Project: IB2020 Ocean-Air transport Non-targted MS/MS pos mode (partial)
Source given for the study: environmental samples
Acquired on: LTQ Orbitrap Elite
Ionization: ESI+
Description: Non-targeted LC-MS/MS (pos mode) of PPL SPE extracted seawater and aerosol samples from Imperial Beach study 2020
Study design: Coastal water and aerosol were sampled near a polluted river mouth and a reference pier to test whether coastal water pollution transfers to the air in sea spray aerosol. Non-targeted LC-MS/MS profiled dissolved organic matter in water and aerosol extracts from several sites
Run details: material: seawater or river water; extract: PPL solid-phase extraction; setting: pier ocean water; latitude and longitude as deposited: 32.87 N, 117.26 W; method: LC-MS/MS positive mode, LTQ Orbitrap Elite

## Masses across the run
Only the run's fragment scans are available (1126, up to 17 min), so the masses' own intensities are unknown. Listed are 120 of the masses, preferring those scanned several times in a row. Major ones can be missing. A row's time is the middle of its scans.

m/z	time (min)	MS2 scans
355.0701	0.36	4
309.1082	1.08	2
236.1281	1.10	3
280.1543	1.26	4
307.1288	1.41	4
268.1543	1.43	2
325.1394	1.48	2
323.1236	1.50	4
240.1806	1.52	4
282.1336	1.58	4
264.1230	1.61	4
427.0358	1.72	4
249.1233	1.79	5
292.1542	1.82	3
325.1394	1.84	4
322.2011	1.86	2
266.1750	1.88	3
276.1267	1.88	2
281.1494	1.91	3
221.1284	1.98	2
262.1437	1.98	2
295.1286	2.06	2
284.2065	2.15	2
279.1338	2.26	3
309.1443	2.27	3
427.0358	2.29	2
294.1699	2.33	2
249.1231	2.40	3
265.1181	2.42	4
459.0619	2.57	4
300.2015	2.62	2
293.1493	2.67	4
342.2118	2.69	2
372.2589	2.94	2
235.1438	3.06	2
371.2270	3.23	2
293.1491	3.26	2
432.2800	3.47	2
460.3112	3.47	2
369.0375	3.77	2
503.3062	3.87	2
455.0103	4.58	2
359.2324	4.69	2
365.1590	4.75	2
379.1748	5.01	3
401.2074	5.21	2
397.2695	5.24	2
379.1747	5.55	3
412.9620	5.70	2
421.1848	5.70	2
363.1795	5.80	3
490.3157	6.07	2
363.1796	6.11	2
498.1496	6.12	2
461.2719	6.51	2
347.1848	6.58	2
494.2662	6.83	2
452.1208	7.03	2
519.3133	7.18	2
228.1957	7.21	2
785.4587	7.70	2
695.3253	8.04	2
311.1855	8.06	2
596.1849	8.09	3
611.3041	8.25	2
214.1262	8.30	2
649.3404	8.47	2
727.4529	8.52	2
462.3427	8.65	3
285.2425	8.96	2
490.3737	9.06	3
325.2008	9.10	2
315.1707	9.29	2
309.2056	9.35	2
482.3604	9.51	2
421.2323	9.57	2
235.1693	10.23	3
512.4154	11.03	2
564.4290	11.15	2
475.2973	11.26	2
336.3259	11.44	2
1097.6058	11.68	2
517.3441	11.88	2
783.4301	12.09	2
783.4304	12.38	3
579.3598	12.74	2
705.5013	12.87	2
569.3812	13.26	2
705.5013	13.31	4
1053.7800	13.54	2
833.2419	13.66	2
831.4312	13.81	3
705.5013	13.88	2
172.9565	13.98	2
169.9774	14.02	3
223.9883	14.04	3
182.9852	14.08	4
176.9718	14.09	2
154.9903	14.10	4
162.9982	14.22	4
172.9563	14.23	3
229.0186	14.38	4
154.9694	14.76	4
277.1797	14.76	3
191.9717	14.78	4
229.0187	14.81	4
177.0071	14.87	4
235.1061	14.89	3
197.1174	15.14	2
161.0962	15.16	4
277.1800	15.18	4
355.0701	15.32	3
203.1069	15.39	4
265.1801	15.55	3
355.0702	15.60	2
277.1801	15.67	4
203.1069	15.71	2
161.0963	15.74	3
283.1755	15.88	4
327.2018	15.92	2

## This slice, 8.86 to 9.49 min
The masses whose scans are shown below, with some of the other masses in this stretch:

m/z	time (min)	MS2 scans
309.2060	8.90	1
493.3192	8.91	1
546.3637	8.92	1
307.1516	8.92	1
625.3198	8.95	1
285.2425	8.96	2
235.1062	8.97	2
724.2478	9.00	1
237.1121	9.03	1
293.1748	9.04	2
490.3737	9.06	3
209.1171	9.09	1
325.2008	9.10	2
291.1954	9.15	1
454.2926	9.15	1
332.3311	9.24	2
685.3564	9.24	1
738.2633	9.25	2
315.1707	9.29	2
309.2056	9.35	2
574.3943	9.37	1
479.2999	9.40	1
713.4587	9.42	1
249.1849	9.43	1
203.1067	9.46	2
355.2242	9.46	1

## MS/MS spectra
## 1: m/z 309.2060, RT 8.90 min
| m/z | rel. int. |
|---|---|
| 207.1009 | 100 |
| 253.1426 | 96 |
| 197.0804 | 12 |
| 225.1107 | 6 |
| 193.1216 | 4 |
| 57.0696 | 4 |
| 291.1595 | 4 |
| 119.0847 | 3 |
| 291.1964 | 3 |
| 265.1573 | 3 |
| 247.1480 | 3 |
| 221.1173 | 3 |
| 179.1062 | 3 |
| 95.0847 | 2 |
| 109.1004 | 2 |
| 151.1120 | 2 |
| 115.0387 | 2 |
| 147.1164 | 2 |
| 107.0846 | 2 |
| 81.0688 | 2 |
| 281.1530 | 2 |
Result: The ion is C18H29O4+.

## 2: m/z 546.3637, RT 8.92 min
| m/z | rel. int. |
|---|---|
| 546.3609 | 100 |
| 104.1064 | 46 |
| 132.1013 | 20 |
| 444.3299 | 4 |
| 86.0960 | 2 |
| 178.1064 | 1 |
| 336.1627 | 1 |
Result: Fragments with one fitting formula: 132.1013 C6H14NO2+, 104.1064 C5H14NO+. Ranked ion formulas (unconfirmed): C28H52NO9+, score 0.87.

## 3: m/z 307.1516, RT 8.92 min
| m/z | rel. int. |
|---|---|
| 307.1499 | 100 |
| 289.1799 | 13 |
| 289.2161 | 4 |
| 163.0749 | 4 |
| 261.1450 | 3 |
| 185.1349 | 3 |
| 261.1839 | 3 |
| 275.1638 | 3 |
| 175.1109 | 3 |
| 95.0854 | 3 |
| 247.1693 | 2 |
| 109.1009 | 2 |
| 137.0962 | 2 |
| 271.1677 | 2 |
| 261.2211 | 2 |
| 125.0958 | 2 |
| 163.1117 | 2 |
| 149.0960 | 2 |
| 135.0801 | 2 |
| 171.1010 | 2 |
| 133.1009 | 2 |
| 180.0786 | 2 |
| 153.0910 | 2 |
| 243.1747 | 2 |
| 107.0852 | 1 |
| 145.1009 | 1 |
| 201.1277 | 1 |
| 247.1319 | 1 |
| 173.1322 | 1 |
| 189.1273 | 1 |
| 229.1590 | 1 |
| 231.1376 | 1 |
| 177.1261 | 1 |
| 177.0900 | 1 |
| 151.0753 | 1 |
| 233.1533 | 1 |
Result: Precursor loses CH2O2 to 261.1450. Best ion formula, uncertain: C15H24NaO5+. This spectrum alone may not be enough to confirm it.

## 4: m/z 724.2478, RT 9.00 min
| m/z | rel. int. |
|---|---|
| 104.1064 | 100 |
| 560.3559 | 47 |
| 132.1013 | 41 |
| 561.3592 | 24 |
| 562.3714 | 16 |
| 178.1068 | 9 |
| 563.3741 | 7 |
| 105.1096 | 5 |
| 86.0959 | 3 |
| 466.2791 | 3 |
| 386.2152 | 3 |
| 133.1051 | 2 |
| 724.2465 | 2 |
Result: Fragments with one fitting formula: 132.1013 C6H14NO2+, 104.1064 C5H14NO+.

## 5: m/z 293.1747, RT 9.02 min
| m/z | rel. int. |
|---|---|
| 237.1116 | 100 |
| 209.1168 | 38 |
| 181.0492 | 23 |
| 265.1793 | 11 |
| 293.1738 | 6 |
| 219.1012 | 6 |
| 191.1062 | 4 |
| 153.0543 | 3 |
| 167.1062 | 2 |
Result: Likely formula C17H24O4 ([M+H]+, ion C17H25O4+).

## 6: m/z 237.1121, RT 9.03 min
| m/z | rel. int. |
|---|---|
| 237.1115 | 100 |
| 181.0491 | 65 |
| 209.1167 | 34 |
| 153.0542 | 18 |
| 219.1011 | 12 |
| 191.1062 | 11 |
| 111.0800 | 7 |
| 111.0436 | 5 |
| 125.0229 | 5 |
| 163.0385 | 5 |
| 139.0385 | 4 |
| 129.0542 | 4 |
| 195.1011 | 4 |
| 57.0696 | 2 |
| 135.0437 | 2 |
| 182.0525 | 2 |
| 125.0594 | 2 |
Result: Fragment formulas: 209.1167 C12H17O3+, 181.0491 C9H9O4+. The ion is C13H17O4+.

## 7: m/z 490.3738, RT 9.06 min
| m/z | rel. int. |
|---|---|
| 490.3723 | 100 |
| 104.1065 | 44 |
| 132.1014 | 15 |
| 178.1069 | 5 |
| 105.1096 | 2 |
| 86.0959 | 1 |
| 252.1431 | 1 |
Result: Fragment formulas: 178.1069 C7H16NO4+, 132.1014 C6H14NO2+, 104.1065 C5H14NO+. [M+H]+ of C26H51NO7; probably LDGCC 16:0, CCCCCCCCCCCCCCCC(=O)OCC(O)COC(OCC[N+](C)(C)C)C(=O)[O-] or a near isomer.

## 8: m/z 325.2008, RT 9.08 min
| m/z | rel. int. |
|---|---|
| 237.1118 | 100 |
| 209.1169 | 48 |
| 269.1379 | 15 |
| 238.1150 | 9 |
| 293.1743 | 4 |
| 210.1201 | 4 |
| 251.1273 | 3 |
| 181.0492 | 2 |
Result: Assigned ions: 269.1379 C14H21O5+, 237.1118 C13H17O4+, 209.1169 C12H17O3+. Likely formula C18H28O5 ([M+H]+, ion C18H29O5+).

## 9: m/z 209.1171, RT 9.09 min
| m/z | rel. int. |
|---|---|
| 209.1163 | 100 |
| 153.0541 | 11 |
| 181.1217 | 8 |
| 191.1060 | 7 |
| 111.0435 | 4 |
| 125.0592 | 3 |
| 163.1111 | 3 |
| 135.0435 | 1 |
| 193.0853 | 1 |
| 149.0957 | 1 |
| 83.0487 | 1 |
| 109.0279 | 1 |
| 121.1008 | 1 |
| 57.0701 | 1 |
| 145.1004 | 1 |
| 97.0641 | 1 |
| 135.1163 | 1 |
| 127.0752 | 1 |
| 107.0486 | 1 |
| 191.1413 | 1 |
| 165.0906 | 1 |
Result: Assigned ions: 191.1060 C12H15O2+, 181.1217 C11H17O2+, 163.1111 C11H15O+, 153.0541 C8H9O3+, 125.0592 C7H9O2+, 111.0435 C6H7O2+. The ion is C12H17O3+.

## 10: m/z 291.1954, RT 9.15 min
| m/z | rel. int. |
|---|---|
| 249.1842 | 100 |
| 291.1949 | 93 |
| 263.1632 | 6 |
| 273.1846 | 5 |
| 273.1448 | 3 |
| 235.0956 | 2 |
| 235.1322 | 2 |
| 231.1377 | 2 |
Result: The ion is C18H27O3+.

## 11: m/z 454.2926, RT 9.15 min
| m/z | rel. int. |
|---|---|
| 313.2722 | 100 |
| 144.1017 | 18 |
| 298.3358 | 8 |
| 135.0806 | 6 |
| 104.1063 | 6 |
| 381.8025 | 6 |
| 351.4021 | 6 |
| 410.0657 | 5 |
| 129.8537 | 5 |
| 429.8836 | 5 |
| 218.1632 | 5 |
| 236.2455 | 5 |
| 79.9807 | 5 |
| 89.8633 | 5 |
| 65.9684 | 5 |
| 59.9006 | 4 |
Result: lysophosphatidylethanolamine; LPE 16:0; C21H44NO7P; [M+H]+.

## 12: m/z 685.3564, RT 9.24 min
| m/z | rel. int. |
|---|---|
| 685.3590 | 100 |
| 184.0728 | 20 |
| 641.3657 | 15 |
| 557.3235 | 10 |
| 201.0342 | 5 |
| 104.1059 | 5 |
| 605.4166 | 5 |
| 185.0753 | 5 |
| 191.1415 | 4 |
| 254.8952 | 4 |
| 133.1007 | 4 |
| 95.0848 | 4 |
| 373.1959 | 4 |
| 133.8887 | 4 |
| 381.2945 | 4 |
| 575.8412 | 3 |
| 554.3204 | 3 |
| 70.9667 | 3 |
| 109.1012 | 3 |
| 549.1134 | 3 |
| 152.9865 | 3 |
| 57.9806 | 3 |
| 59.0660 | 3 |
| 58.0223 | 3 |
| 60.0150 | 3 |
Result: Precursor loses CO2 to 641.3657. Fragments with one fitting formula: 133.1007 C10H13+, 109.1012 C8H13+, 95.0848 C7H11+.

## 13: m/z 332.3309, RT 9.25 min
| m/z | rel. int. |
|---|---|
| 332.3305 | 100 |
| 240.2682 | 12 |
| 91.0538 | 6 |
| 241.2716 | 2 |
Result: Fragment formulas: 240.2682 C16H34N+, 91.0538 C7H7+. Benzyl-dimethyl-tetradecylammonium, CCCCCCCCCCCCCC[N+](C)(C)Cc1ccccc1 or a close isomer (C23H42N, [M]+). Likely class: Benzene and substituted derivatives.

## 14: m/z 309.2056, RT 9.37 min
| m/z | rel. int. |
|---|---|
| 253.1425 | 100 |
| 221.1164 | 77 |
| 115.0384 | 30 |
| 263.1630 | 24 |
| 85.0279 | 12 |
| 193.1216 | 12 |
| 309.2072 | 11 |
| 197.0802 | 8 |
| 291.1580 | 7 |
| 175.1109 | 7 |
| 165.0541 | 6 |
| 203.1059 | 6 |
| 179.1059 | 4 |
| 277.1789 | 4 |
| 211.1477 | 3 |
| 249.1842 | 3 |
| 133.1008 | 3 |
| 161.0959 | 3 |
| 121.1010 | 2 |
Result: The ion is C18H29O4+.

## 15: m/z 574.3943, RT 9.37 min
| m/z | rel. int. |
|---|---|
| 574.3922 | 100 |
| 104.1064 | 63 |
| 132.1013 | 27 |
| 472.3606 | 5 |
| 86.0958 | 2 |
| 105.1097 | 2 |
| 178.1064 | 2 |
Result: Ranked ion formulas (unconfirmed): C30H56NO9+, score 0.82. Under C30H56NO9+: peaks explained: 472.3606 C26H50NO6+, 132.1013 C6H14NO2+, 104.1064 C5H14NO+.

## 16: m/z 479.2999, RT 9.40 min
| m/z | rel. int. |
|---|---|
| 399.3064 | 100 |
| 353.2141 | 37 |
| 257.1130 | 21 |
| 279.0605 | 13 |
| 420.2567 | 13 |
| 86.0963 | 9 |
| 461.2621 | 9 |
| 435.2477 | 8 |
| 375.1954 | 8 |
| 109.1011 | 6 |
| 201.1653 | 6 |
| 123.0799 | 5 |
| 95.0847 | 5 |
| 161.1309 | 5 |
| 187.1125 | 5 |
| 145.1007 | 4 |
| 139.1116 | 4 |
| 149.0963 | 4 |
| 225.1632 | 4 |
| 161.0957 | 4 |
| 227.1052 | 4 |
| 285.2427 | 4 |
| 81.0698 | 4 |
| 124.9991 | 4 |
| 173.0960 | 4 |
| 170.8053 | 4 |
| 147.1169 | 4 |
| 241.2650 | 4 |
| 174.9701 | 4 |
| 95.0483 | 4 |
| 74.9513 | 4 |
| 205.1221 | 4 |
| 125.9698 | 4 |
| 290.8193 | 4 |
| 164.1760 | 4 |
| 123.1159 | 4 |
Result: The ion is C27H43O7+. A better scan would help confirm this.

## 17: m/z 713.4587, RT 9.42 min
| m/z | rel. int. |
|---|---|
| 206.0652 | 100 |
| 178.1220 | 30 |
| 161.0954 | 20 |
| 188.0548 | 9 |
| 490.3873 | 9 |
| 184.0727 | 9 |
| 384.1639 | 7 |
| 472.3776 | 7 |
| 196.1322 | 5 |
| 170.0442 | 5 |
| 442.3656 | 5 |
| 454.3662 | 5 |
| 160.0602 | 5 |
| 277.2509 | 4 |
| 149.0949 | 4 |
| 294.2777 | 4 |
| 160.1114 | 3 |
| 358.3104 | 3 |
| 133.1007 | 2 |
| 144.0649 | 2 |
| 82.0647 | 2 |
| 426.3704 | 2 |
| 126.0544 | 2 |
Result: Best ion formula, uncertain: C37H65N2O11+.

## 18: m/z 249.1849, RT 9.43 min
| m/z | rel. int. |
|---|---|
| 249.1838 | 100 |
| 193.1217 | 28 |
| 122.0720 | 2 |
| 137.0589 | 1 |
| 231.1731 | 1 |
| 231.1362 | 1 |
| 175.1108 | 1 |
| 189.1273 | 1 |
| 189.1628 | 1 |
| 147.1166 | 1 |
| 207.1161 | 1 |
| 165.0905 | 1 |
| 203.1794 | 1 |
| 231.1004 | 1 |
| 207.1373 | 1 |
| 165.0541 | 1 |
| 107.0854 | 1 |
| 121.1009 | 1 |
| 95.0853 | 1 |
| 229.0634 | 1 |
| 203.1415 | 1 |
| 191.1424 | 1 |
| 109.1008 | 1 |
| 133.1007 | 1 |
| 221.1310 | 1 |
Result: Fragment formulas: 231.1731 C16H23O+, 193.1217 C12H17O2+, 175.1108 C12H15O+, 137.0589 C8H9O2+. The ion is C16H25O2+.

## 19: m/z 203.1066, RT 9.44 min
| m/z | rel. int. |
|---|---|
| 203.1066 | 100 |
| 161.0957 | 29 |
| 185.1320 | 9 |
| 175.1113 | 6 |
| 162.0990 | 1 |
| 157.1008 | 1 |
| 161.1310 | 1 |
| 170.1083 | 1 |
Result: The ion is C13H15O2+.

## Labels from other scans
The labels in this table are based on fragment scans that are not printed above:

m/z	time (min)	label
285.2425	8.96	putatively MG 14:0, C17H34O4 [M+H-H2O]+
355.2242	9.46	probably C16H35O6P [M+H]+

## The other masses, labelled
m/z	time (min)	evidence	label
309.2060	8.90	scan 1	C18H29O4+
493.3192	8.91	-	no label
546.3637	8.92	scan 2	no label
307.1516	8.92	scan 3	tentatively C15H24NaO5+
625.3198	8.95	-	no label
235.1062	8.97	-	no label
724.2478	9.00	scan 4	no label
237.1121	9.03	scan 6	C13H17O4+
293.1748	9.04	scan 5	probably C17H24O4 [M+H]+
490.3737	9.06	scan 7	likely LDGCC 16:0 or an isomer, C26H51NO7 [M+H]+
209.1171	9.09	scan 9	C12H17O3+
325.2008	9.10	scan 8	probably C18H28O5 [M+H]+
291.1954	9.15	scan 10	C18H27O3+
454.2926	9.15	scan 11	LPE 16:0, C21H44NO7P [M+H]+
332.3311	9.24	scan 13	Benzyl-dimethyl-tetradecylammonium or an isomer, C23H42N [M]+, usually a lab contaminant
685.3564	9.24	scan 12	no label
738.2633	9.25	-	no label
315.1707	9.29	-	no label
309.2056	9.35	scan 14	C18H29O4+
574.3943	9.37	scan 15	no label
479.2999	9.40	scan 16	probably C27H43O7+
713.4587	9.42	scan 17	tentatively C37H65N2O11+
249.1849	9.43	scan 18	C16H25O2+
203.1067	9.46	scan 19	C13H15O2+